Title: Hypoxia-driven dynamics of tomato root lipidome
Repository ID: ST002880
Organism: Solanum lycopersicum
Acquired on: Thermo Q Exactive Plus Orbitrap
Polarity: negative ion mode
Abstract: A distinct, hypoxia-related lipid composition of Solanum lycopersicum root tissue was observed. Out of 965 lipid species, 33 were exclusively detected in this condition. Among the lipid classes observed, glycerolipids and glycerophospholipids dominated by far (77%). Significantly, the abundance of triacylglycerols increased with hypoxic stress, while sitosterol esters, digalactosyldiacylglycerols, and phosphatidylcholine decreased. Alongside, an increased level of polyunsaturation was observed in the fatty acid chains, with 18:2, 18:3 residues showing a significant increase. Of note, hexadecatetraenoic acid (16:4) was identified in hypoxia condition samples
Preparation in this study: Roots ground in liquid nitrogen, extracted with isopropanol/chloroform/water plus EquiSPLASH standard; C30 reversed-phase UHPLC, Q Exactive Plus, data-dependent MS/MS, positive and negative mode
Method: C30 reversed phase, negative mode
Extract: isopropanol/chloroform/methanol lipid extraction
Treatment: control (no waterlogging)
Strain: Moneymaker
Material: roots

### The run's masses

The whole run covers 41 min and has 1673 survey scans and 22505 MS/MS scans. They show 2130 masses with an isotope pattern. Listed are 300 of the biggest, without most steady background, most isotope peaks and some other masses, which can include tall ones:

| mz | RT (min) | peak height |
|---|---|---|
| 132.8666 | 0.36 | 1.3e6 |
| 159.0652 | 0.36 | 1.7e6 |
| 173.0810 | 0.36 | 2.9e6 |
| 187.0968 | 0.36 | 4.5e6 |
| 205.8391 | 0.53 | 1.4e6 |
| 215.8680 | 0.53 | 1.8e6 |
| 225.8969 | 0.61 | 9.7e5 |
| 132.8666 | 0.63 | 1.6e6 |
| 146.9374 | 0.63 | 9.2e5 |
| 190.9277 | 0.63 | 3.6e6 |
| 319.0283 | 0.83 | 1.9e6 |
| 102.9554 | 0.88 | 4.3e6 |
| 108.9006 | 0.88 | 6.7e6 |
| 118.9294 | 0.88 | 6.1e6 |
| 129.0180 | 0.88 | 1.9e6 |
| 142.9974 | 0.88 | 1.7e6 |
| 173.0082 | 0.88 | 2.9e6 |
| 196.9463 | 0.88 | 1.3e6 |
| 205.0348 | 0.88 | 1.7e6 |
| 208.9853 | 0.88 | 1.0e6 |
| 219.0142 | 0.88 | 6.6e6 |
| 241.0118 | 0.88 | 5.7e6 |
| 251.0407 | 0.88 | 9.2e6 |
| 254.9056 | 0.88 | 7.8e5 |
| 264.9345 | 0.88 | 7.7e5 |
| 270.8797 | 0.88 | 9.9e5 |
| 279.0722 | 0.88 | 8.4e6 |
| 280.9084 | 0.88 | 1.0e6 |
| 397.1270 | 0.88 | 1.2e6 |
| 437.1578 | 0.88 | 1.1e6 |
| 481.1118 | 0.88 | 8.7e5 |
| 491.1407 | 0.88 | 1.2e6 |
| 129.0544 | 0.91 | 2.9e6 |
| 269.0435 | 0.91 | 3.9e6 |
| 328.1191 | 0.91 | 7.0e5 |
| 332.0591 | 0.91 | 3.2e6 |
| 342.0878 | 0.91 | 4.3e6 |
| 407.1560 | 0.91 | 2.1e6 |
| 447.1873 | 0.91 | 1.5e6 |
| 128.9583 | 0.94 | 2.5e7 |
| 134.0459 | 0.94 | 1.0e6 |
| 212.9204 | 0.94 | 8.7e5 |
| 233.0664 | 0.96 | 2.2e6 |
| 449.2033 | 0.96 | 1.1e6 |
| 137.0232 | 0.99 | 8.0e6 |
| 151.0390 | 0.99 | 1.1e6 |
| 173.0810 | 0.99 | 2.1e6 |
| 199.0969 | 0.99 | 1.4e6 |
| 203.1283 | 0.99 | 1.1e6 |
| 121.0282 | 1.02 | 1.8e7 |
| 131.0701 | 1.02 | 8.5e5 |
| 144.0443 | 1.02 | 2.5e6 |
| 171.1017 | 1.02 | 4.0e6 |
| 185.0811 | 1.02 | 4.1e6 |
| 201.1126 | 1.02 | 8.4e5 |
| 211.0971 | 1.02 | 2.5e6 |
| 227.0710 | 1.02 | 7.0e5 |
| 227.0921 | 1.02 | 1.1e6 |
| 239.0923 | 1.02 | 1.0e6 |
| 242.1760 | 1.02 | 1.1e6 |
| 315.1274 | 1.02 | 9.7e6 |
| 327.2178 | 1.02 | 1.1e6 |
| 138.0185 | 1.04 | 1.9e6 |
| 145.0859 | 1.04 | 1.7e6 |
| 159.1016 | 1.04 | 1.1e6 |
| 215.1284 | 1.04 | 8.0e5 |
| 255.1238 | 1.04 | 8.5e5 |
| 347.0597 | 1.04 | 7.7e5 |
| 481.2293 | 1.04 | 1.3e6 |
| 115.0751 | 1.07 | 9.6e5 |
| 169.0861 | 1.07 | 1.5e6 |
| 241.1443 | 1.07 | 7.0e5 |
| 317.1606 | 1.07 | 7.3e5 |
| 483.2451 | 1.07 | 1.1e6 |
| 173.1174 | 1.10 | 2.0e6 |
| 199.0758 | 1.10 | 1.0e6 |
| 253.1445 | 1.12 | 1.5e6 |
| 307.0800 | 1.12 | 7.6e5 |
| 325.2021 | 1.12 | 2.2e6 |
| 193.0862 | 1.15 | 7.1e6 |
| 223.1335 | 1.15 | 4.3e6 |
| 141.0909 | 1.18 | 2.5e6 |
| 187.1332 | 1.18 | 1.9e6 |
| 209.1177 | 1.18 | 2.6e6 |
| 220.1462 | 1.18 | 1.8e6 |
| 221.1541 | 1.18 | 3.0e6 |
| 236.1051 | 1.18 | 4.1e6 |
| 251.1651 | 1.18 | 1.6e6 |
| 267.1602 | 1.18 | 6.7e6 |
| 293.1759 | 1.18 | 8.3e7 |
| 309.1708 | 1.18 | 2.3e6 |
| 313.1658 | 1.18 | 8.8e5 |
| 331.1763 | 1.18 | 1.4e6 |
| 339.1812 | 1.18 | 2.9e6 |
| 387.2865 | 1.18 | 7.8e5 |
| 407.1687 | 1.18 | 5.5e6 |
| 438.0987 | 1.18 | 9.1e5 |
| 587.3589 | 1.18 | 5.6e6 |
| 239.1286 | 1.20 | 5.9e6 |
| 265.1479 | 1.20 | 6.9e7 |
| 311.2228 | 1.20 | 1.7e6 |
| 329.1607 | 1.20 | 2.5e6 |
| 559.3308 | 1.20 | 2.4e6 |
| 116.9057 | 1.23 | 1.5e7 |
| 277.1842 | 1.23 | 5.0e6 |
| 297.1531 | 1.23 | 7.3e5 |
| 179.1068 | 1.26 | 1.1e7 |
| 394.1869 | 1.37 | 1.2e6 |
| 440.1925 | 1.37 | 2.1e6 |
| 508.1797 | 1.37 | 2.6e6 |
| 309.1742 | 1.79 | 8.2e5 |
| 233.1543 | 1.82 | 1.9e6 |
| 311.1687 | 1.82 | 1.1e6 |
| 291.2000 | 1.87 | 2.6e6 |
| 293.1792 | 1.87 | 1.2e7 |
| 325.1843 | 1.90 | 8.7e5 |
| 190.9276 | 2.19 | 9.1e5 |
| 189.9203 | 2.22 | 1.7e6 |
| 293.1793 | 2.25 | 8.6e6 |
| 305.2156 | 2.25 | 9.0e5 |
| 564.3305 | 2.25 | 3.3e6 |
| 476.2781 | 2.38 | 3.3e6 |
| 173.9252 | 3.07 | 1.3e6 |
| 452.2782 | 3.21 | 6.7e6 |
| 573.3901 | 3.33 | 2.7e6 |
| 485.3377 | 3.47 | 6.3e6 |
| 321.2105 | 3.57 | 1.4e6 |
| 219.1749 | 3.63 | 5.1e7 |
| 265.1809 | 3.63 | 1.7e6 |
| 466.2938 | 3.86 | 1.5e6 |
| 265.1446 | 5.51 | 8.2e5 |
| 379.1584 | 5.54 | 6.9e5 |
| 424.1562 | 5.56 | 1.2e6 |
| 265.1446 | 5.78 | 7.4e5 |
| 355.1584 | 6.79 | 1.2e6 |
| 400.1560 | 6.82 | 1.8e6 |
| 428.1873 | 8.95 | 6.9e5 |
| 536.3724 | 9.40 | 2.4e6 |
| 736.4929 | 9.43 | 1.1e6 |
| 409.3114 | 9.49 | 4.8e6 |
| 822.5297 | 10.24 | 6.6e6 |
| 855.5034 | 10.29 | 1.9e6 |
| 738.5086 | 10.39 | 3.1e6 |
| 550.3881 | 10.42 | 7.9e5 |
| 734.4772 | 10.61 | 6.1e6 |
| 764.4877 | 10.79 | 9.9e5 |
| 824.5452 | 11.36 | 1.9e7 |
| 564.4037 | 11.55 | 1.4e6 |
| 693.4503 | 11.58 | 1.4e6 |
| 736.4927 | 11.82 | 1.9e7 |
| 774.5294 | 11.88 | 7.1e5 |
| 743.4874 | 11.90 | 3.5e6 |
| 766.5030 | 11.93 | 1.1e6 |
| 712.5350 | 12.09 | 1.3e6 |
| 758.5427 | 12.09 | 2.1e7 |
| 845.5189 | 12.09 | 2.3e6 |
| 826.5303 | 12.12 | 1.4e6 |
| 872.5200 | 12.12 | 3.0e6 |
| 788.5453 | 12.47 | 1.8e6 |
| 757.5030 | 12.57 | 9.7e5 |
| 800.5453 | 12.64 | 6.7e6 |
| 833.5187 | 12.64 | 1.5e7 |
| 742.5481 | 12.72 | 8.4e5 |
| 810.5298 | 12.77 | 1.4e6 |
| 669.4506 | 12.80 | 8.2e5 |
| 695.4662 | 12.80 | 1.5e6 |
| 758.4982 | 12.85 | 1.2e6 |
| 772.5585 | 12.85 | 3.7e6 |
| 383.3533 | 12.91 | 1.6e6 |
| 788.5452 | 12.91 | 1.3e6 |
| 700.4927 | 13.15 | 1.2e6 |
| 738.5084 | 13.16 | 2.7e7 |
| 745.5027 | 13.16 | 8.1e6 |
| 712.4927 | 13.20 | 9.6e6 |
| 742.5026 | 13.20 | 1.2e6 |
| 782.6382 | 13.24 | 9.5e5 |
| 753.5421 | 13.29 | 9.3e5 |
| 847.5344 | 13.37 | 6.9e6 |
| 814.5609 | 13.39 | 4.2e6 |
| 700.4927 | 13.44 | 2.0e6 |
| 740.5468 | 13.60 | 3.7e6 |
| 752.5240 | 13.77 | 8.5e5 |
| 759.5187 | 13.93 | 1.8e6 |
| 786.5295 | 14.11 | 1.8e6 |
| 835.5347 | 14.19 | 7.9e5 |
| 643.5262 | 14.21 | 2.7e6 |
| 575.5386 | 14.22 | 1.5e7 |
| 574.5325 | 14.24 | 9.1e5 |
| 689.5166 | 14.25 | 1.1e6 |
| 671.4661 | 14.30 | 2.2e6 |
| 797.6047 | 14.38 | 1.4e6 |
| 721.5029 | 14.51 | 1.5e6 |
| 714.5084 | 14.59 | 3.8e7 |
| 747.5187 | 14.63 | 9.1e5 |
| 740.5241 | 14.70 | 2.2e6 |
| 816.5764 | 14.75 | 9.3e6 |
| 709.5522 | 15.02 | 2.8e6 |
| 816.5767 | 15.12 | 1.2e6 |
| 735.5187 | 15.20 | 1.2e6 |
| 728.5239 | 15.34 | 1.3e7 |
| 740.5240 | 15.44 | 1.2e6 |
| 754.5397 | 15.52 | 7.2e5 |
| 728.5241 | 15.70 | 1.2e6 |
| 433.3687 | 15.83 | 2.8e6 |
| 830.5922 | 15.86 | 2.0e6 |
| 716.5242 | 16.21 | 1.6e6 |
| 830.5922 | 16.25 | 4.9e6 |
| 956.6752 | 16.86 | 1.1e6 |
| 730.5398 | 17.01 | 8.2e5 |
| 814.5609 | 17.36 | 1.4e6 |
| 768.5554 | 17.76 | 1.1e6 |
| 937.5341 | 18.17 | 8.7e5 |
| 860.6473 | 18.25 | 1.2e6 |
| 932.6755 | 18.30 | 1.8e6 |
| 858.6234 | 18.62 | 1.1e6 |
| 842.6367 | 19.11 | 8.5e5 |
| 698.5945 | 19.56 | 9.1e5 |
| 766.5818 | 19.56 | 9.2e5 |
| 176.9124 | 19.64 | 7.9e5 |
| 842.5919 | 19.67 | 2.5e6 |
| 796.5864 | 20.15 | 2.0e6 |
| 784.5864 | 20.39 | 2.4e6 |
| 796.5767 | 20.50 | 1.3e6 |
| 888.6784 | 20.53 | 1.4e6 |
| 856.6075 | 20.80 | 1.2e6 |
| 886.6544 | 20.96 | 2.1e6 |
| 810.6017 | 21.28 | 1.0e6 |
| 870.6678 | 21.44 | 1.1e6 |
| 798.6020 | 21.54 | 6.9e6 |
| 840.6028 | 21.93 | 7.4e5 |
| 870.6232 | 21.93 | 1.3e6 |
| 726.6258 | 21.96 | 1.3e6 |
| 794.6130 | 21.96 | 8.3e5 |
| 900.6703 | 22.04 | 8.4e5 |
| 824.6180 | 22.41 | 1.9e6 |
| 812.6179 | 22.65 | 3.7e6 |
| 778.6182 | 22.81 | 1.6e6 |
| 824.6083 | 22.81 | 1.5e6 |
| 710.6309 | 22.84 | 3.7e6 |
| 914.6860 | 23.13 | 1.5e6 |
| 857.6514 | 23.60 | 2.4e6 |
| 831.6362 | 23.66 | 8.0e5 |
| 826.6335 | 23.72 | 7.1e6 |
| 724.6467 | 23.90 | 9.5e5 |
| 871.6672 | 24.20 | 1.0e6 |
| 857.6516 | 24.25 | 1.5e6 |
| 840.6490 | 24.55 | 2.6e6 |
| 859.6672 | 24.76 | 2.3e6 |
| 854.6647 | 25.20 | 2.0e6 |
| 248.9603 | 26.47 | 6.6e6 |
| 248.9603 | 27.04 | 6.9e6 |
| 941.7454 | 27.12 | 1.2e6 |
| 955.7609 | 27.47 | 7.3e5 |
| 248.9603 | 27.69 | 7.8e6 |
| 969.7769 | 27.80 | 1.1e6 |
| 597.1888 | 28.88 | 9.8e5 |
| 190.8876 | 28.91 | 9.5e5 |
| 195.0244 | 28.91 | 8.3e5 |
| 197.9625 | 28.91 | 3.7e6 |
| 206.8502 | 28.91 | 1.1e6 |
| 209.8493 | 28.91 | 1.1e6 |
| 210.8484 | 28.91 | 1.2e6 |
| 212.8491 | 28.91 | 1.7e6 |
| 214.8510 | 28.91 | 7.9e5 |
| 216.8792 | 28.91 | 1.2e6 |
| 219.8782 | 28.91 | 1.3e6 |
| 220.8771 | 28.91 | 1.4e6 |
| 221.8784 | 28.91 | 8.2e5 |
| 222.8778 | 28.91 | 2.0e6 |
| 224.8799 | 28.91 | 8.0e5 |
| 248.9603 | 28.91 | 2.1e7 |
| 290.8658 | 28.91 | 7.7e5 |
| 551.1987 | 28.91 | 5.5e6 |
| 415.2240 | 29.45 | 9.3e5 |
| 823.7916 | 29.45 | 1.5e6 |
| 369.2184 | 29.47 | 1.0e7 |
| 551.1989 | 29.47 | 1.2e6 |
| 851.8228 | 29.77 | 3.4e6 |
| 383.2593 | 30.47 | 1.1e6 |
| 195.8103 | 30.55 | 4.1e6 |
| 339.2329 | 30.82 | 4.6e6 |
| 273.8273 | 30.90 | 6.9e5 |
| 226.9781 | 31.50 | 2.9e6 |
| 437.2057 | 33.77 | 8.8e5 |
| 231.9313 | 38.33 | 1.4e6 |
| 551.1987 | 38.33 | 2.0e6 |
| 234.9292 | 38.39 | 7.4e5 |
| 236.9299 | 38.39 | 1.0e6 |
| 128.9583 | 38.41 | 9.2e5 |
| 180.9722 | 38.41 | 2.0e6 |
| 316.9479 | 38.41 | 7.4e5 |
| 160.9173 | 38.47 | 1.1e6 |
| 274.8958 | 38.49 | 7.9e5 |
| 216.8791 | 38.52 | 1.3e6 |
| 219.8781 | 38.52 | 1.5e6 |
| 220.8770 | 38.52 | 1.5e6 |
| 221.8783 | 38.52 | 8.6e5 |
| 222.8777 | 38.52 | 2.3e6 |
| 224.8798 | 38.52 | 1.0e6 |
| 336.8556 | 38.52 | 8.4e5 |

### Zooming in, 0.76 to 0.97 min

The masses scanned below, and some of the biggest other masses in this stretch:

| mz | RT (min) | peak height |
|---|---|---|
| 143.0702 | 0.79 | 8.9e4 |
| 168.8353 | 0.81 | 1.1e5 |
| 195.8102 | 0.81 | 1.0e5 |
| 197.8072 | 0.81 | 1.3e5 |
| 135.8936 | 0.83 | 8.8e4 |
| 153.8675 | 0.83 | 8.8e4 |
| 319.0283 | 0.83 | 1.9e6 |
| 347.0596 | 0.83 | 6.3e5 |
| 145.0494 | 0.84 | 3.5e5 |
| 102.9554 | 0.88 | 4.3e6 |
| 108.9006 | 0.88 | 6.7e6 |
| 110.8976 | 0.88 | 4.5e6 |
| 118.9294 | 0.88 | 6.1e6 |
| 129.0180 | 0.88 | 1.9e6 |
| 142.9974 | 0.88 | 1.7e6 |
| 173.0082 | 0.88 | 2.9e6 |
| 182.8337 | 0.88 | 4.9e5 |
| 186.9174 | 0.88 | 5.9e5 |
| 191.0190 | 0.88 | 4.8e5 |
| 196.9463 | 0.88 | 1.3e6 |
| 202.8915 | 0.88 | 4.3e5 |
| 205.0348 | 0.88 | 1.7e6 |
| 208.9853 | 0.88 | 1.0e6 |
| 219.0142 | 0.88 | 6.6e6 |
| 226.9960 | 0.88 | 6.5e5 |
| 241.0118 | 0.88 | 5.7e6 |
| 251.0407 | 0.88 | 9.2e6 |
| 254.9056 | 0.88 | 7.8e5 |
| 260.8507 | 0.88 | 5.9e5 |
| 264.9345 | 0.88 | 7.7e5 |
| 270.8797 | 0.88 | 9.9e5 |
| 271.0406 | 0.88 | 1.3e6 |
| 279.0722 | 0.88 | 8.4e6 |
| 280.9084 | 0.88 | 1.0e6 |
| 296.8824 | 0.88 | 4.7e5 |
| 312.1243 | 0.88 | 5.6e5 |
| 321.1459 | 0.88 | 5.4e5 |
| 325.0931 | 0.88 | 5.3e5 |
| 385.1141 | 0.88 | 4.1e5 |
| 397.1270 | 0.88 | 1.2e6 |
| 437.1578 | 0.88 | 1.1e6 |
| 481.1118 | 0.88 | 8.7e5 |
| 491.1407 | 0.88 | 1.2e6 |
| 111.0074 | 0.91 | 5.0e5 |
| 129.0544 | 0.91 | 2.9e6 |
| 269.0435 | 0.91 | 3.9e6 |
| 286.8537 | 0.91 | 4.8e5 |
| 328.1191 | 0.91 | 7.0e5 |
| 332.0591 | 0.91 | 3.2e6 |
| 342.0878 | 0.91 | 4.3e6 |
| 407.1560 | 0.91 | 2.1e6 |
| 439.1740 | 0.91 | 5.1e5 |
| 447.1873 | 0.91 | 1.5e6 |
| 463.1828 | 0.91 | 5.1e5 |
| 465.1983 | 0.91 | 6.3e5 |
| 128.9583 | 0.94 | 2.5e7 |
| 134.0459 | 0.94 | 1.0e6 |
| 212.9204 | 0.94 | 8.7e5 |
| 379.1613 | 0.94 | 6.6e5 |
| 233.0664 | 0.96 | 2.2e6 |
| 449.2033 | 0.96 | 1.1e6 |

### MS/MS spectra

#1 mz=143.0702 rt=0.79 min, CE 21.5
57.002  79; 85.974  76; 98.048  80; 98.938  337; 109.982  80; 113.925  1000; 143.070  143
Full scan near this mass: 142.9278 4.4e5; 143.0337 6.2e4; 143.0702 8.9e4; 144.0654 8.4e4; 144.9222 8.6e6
Likely inorganic or metal-containing ion. A better scan would help confirm this. The spectrum may be mixed.

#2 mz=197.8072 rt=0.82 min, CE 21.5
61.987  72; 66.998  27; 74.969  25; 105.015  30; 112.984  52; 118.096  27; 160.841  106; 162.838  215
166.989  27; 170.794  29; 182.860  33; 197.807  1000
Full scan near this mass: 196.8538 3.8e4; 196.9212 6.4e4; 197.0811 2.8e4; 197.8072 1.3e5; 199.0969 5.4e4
Likely inorganic or metal-containing ion. A better scan would help confirm this.

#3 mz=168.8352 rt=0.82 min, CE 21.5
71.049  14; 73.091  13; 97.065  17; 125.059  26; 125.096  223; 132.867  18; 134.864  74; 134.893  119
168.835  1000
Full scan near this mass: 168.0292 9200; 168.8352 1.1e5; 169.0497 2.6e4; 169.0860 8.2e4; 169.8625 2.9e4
Likely inorganic or metal-containing ion. A better scan would help confirm this. The spectrum may be mixed.

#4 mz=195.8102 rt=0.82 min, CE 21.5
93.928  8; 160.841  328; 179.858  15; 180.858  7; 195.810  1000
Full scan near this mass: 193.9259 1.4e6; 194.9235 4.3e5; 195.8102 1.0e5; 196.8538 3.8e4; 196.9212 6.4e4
Likely inorganic or metal-containing ion.

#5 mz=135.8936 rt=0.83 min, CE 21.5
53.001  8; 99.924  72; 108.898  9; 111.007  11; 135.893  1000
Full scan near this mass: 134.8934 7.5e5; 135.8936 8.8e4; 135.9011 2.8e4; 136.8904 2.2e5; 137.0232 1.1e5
Likely inorganic or metal-containing ion.

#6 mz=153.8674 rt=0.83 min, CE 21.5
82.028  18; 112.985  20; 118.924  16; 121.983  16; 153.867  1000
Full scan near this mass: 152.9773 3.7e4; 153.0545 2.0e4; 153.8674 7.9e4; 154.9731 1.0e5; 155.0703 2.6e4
Likely inorganic or metal-containing ion.

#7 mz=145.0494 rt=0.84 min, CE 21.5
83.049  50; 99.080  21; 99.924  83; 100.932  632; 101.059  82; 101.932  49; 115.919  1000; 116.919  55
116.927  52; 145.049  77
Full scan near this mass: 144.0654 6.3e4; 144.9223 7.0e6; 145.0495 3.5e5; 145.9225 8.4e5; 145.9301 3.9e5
Likely inorganic or metal-containing ion. The spectrum may be mixed.

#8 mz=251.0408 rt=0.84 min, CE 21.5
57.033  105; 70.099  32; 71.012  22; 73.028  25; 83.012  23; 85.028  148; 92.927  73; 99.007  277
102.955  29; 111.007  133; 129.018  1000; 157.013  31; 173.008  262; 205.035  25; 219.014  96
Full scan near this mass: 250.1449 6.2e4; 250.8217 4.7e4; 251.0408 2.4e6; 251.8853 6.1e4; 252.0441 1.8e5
The ion is C8H11O9-.

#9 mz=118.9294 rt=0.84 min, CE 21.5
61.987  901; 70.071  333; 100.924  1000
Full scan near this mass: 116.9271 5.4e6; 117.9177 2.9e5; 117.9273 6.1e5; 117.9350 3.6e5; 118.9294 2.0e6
Likely inorganic or metal-containing ion. A better scan would help confirm this.

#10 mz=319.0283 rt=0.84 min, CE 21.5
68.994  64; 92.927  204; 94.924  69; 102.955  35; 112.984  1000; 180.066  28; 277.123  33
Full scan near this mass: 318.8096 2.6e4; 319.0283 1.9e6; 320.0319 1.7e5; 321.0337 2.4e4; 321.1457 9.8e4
Tentative composition C9H12NaO11-. Another ion of the same compound would help confirm this.

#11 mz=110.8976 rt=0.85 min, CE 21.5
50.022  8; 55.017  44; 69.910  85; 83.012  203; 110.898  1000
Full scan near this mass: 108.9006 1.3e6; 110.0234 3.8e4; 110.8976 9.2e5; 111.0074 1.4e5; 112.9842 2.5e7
Likely inorganic or metal-containing ion. A better scan would help confirm this.

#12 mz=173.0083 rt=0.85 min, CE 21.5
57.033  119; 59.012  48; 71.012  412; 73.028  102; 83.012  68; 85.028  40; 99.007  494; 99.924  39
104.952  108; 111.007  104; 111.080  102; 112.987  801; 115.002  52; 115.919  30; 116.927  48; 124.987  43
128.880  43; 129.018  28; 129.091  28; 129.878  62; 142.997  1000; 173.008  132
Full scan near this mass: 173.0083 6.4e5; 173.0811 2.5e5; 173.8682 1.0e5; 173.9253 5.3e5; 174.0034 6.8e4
Appears at about the same time as scan 8, which has this ion among its fragments, so it may be a piece broken off in the ion source. Going by this scan only: Precursor loses CH2O to 142.997, C2H4O2 to 112.987, C2H2O3 to 99.007.

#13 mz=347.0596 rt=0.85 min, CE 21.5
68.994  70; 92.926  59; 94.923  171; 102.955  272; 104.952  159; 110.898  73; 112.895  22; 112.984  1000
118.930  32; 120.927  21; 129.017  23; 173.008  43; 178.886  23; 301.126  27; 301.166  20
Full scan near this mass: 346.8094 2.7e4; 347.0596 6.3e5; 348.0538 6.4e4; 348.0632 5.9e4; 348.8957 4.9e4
Tentative composition C11H14F3O9-. Another ion of the same compound would help confirm this.

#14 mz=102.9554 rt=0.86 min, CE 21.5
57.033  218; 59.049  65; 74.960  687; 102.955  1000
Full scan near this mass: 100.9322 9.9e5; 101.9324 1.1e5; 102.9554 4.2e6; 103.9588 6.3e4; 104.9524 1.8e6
Likely inorganic or metal-containing ion. A better scan would help confirm this.

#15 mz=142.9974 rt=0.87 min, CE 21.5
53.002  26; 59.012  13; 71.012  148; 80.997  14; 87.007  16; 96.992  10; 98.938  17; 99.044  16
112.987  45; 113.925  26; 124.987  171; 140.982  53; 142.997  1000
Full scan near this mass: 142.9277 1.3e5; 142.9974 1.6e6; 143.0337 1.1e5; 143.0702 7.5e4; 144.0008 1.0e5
Precursor loses H2O to 124.987, CH2O to 112.987.

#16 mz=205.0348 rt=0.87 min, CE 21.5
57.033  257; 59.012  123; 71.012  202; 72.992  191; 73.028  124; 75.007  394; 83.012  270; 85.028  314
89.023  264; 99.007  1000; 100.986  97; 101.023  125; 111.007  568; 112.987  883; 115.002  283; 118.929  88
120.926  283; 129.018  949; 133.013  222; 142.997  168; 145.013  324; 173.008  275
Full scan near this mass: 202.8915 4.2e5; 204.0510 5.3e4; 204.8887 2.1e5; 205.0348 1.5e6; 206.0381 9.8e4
Precursor loses CH4O to 173.008, C2H4O2 to 145.013, C5H8O4 to 72.992. Tentative composition C7H9O7-. Another ion of the same compound would help confirm this.

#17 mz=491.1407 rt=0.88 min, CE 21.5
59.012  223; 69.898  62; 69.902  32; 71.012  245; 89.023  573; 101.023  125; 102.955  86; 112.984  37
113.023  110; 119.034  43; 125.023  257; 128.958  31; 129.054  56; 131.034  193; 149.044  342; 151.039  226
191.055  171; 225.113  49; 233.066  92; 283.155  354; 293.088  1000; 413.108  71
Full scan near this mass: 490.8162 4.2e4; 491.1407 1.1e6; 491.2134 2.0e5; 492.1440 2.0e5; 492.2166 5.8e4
Fragment formulas: 293.088 C11H17O9-, 233.066 C9H13O7-. Gaultherin, C19H26O12, [M+HCOO]-, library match (level 2). SMILES COC(=O)c1ccccc1OC1OC(COC2OCC(O)C(O)C2O)C(O)C(O)C1O Stereochemistry is not determined.

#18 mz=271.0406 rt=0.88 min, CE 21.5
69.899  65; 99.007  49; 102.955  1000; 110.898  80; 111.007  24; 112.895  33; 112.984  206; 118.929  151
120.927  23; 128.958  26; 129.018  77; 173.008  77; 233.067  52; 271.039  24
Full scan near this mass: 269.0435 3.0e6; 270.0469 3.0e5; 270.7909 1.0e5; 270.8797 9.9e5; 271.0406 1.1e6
Tentative composition C9H14ClO7-. What was isolated is the M+2 isotope of that ion. The spectrum may be mixed.

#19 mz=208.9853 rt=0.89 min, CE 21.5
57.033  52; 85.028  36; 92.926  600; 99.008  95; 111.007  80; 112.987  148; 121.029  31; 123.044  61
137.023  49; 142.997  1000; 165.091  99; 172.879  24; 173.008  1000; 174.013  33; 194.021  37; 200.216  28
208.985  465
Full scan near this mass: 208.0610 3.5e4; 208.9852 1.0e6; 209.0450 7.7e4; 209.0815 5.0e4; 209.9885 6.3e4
Precursor loses HCl to 173.008. Tentative composition C6H6ClO6-. Another ion of the same compound would help confirm this.

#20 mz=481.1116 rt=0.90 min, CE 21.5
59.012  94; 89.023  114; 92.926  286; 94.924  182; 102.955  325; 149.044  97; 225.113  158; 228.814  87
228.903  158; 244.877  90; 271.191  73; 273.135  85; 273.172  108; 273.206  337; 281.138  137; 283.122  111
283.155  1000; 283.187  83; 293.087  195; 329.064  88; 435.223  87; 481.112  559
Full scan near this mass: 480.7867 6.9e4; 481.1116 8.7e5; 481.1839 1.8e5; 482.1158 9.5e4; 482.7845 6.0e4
Appears at about the same time as scan 17, and the two masses fit one molecule, C19H26O12, as [M+HCOO]- there and [M+Cl]- here. That would make the ion C19H26ClO12-.

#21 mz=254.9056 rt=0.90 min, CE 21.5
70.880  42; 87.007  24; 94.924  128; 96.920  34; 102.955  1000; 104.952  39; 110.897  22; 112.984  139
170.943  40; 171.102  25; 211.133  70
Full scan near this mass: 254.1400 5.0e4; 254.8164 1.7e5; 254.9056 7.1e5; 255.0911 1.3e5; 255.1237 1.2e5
Likely inorganic or metal-containing ion.

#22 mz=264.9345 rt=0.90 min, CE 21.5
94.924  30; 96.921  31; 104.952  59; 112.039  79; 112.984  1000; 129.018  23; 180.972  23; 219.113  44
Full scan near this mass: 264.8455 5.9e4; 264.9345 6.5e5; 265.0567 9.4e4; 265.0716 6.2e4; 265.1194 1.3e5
Likely salt cluster ion: C4H4O8Na2K-.

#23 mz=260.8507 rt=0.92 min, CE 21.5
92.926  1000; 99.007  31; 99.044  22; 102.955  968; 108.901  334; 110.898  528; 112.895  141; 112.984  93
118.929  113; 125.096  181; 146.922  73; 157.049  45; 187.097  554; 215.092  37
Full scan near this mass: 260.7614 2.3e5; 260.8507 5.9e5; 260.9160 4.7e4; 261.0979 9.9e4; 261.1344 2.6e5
Likely inorganic or metal-containing ion. The spectrum may be mixed.

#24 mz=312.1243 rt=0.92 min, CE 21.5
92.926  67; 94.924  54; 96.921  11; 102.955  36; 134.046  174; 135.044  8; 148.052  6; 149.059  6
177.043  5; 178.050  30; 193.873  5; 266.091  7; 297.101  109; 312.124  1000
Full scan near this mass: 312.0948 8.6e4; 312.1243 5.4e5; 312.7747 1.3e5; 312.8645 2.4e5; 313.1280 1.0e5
Tentatively feruloyltyramine, COc1cc(C=CC(=O)NCCc2ccc(O)cc2)ccc1O or a related isomer (C18H19NO4, [M-H]-). A better scan would help confirm this.
Structure candidates for C18H19NO4 [M-H]-, most likely first:
- feruloyltyramine, COc1cc(C=CC(=O)NCCc2ccc(O)cc2)ccc1O: 19%
- N-Caffeoyl O-methyltyramine, COc1ccc(CCNC(=O)C=Cc2ccc(O)c(O)c2)cc1: 14%
- COc1ccc(C=CC(=O)NCCc2ccc(O)cc2)cc1O: 5%
- something else: 62%

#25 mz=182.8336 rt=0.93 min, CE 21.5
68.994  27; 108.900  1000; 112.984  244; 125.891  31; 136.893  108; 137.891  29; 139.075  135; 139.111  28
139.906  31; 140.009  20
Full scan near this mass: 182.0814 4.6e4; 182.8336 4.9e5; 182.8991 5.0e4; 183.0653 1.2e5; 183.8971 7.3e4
Likely inorganic or metal-containing ion.

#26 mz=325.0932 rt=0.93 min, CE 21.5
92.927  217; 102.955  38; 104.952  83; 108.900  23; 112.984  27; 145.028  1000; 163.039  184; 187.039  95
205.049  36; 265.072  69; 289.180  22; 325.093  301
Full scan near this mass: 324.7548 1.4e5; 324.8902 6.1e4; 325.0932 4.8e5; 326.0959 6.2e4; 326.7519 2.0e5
Precursor loses C6H10O5 to 163.039. Tentative composition C15H17O8-. A better scan would help confirm this.

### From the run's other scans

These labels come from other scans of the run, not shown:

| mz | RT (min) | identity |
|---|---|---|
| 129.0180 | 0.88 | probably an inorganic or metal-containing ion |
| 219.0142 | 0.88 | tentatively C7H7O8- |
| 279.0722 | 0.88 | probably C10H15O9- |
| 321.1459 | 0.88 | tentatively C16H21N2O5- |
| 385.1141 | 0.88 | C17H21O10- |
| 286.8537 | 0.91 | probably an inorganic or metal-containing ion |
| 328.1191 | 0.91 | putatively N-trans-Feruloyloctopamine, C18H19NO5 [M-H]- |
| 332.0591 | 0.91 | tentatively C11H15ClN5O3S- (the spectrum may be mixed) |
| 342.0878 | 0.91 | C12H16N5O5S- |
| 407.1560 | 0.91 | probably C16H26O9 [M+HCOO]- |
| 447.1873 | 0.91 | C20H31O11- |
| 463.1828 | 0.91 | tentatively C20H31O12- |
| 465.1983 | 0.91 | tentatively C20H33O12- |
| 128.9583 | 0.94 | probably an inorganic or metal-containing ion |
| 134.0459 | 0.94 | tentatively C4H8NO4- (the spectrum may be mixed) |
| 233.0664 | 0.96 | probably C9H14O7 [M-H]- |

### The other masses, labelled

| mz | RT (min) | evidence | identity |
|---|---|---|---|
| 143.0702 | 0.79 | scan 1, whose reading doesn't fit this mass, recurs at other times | no label (perhaps background, or a peak's tail) |
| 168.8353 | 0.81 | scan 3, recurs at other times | probably an inorganic or metal-containing ion (perhaps background, or a peak's tail) |
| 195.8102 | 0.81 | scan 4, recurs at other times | probably an inorganic or metal-containing ion (perhaps background, or a peak's tail) |
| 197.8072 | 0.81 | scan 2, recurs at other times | probably an inorganic or metal-containing ion (perhaps background, or a peak's tail) |
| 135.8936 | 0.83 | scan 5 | probably an inorganic or metal-containing ion |
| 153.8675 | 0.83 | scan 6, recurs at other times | probably an inorganic or metal-containing ion (perhaps background, or a peak's tail) |
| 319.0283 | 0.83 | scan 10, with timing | tentatively C9H12NaO11-, though it may just be [M+CF3COO]- of the molecule that gives 205.0348 (tentatively C7H10O7) |
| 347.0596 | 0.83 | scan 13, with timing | tentatively C11H14F3O9-, though it may just be [M+HCOO+HCOONa]- of the molecule that gives 279.0722 (C9H14O7) |
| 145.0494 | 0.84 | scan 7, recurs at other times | probably an inorganic or metal-containing ion (perhaps background, or a peak's tail) |
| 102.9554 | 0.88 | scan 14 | probably an inorganic or metal-containing ion |
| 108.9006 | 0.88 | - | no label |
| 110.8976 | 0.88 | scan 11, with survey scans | probably an isotope peak of 108.9006 |
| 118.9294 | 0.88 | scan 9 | probably an inorganic or metal-containing ion |
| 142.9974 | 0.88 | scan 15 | no label |
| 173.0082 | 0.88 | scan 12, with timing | probably an in-source fragment of the molecule that gives 251.0407 (C8H11O9-) |
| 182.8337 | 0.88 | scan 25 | probably an inorganic or metal-containing ion |
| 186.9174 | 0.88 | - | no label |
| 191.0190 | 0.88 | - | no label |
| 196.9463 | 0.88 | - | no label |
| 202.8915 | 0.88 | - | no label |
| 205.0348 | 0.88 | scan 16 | tentatively C7H9O7-, which with 251.0407 and 241.0118 fits [M-H]- of C7H10O7 |
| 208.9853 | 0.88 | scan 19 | tentatively C6H6ClO6- |
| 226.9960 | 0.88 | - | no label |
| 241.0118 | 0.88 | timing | probably [M+Cl]- of the molecule that gives 205.0348 (tentatively C7H10O7) |
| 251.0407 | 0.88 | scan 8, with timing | probably [M+HCOO]- of the molecule that gives 205.0348 (tentatively C7H10O7) |
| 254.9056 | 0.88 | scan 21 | probably an inorganic or metal-containing ion |
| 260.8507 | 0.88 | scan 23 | probably an inorganic or metal-containing ion |
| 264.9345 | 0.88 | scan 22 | probably a salt cluster ion |
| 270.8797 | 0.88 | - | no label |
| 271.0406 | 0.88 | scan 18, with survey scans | probably an isotope peak of 269.0435 |
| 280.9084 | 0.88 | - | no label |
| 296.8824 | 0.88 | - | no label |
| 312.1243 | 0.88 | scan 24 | tentatively feruloyltyramine or an isomer, C18H19NO4 [M-H]- |
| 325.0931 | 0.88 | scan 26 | tentatively C15H17O8- |
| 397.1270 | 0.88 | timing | probably [M+Cl]- of the molecule that gives 407.1560 (C16H26O9) |
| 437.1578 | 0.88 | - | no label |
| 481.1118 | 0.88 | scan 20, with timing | probably [M+Cl]- of the molecule that gives 491.1407 (putatively Gaultherin or an isomer) |
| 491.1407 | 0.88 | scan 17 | putatively Gaultherin or an isomer, C19H26O12 [M+HCOO]- |
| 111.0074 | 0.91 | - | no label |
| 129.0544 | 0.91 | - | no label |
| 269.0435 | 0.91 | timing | probably [M+Cl]- of the molecule that gives 233.0664 (C9H14O7) |
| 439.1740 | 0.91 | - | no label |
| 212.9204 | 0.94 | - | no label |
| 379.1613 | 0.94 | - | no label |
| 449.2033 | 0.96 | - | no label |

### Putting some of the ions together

- At 0.88 min, 2 masses probably come from one molecule, putatively Gaultherin or an isomer (C19H26O12): 491.1407 [M+HCOO]- and 481.1118 [M+Cl]-.
- At 0.88 min, 3 masses probably come from one molecule, C7H10O7: 205.0348 [M-H]-, 251.0407 [M+HCOO]- and 241.0118 [M+Cl]-.
- At 0.91 min, 2 masses probably come from one molecule, C16H26O9: 407.1560 [M+HCOO]- and 397.1270 [M+Cl]-.
- At 0.96 min, 2 masses probably come from one molecule, C9H14O7: 233.0664 [M-H]- and 269.0435 [M+Cl]-.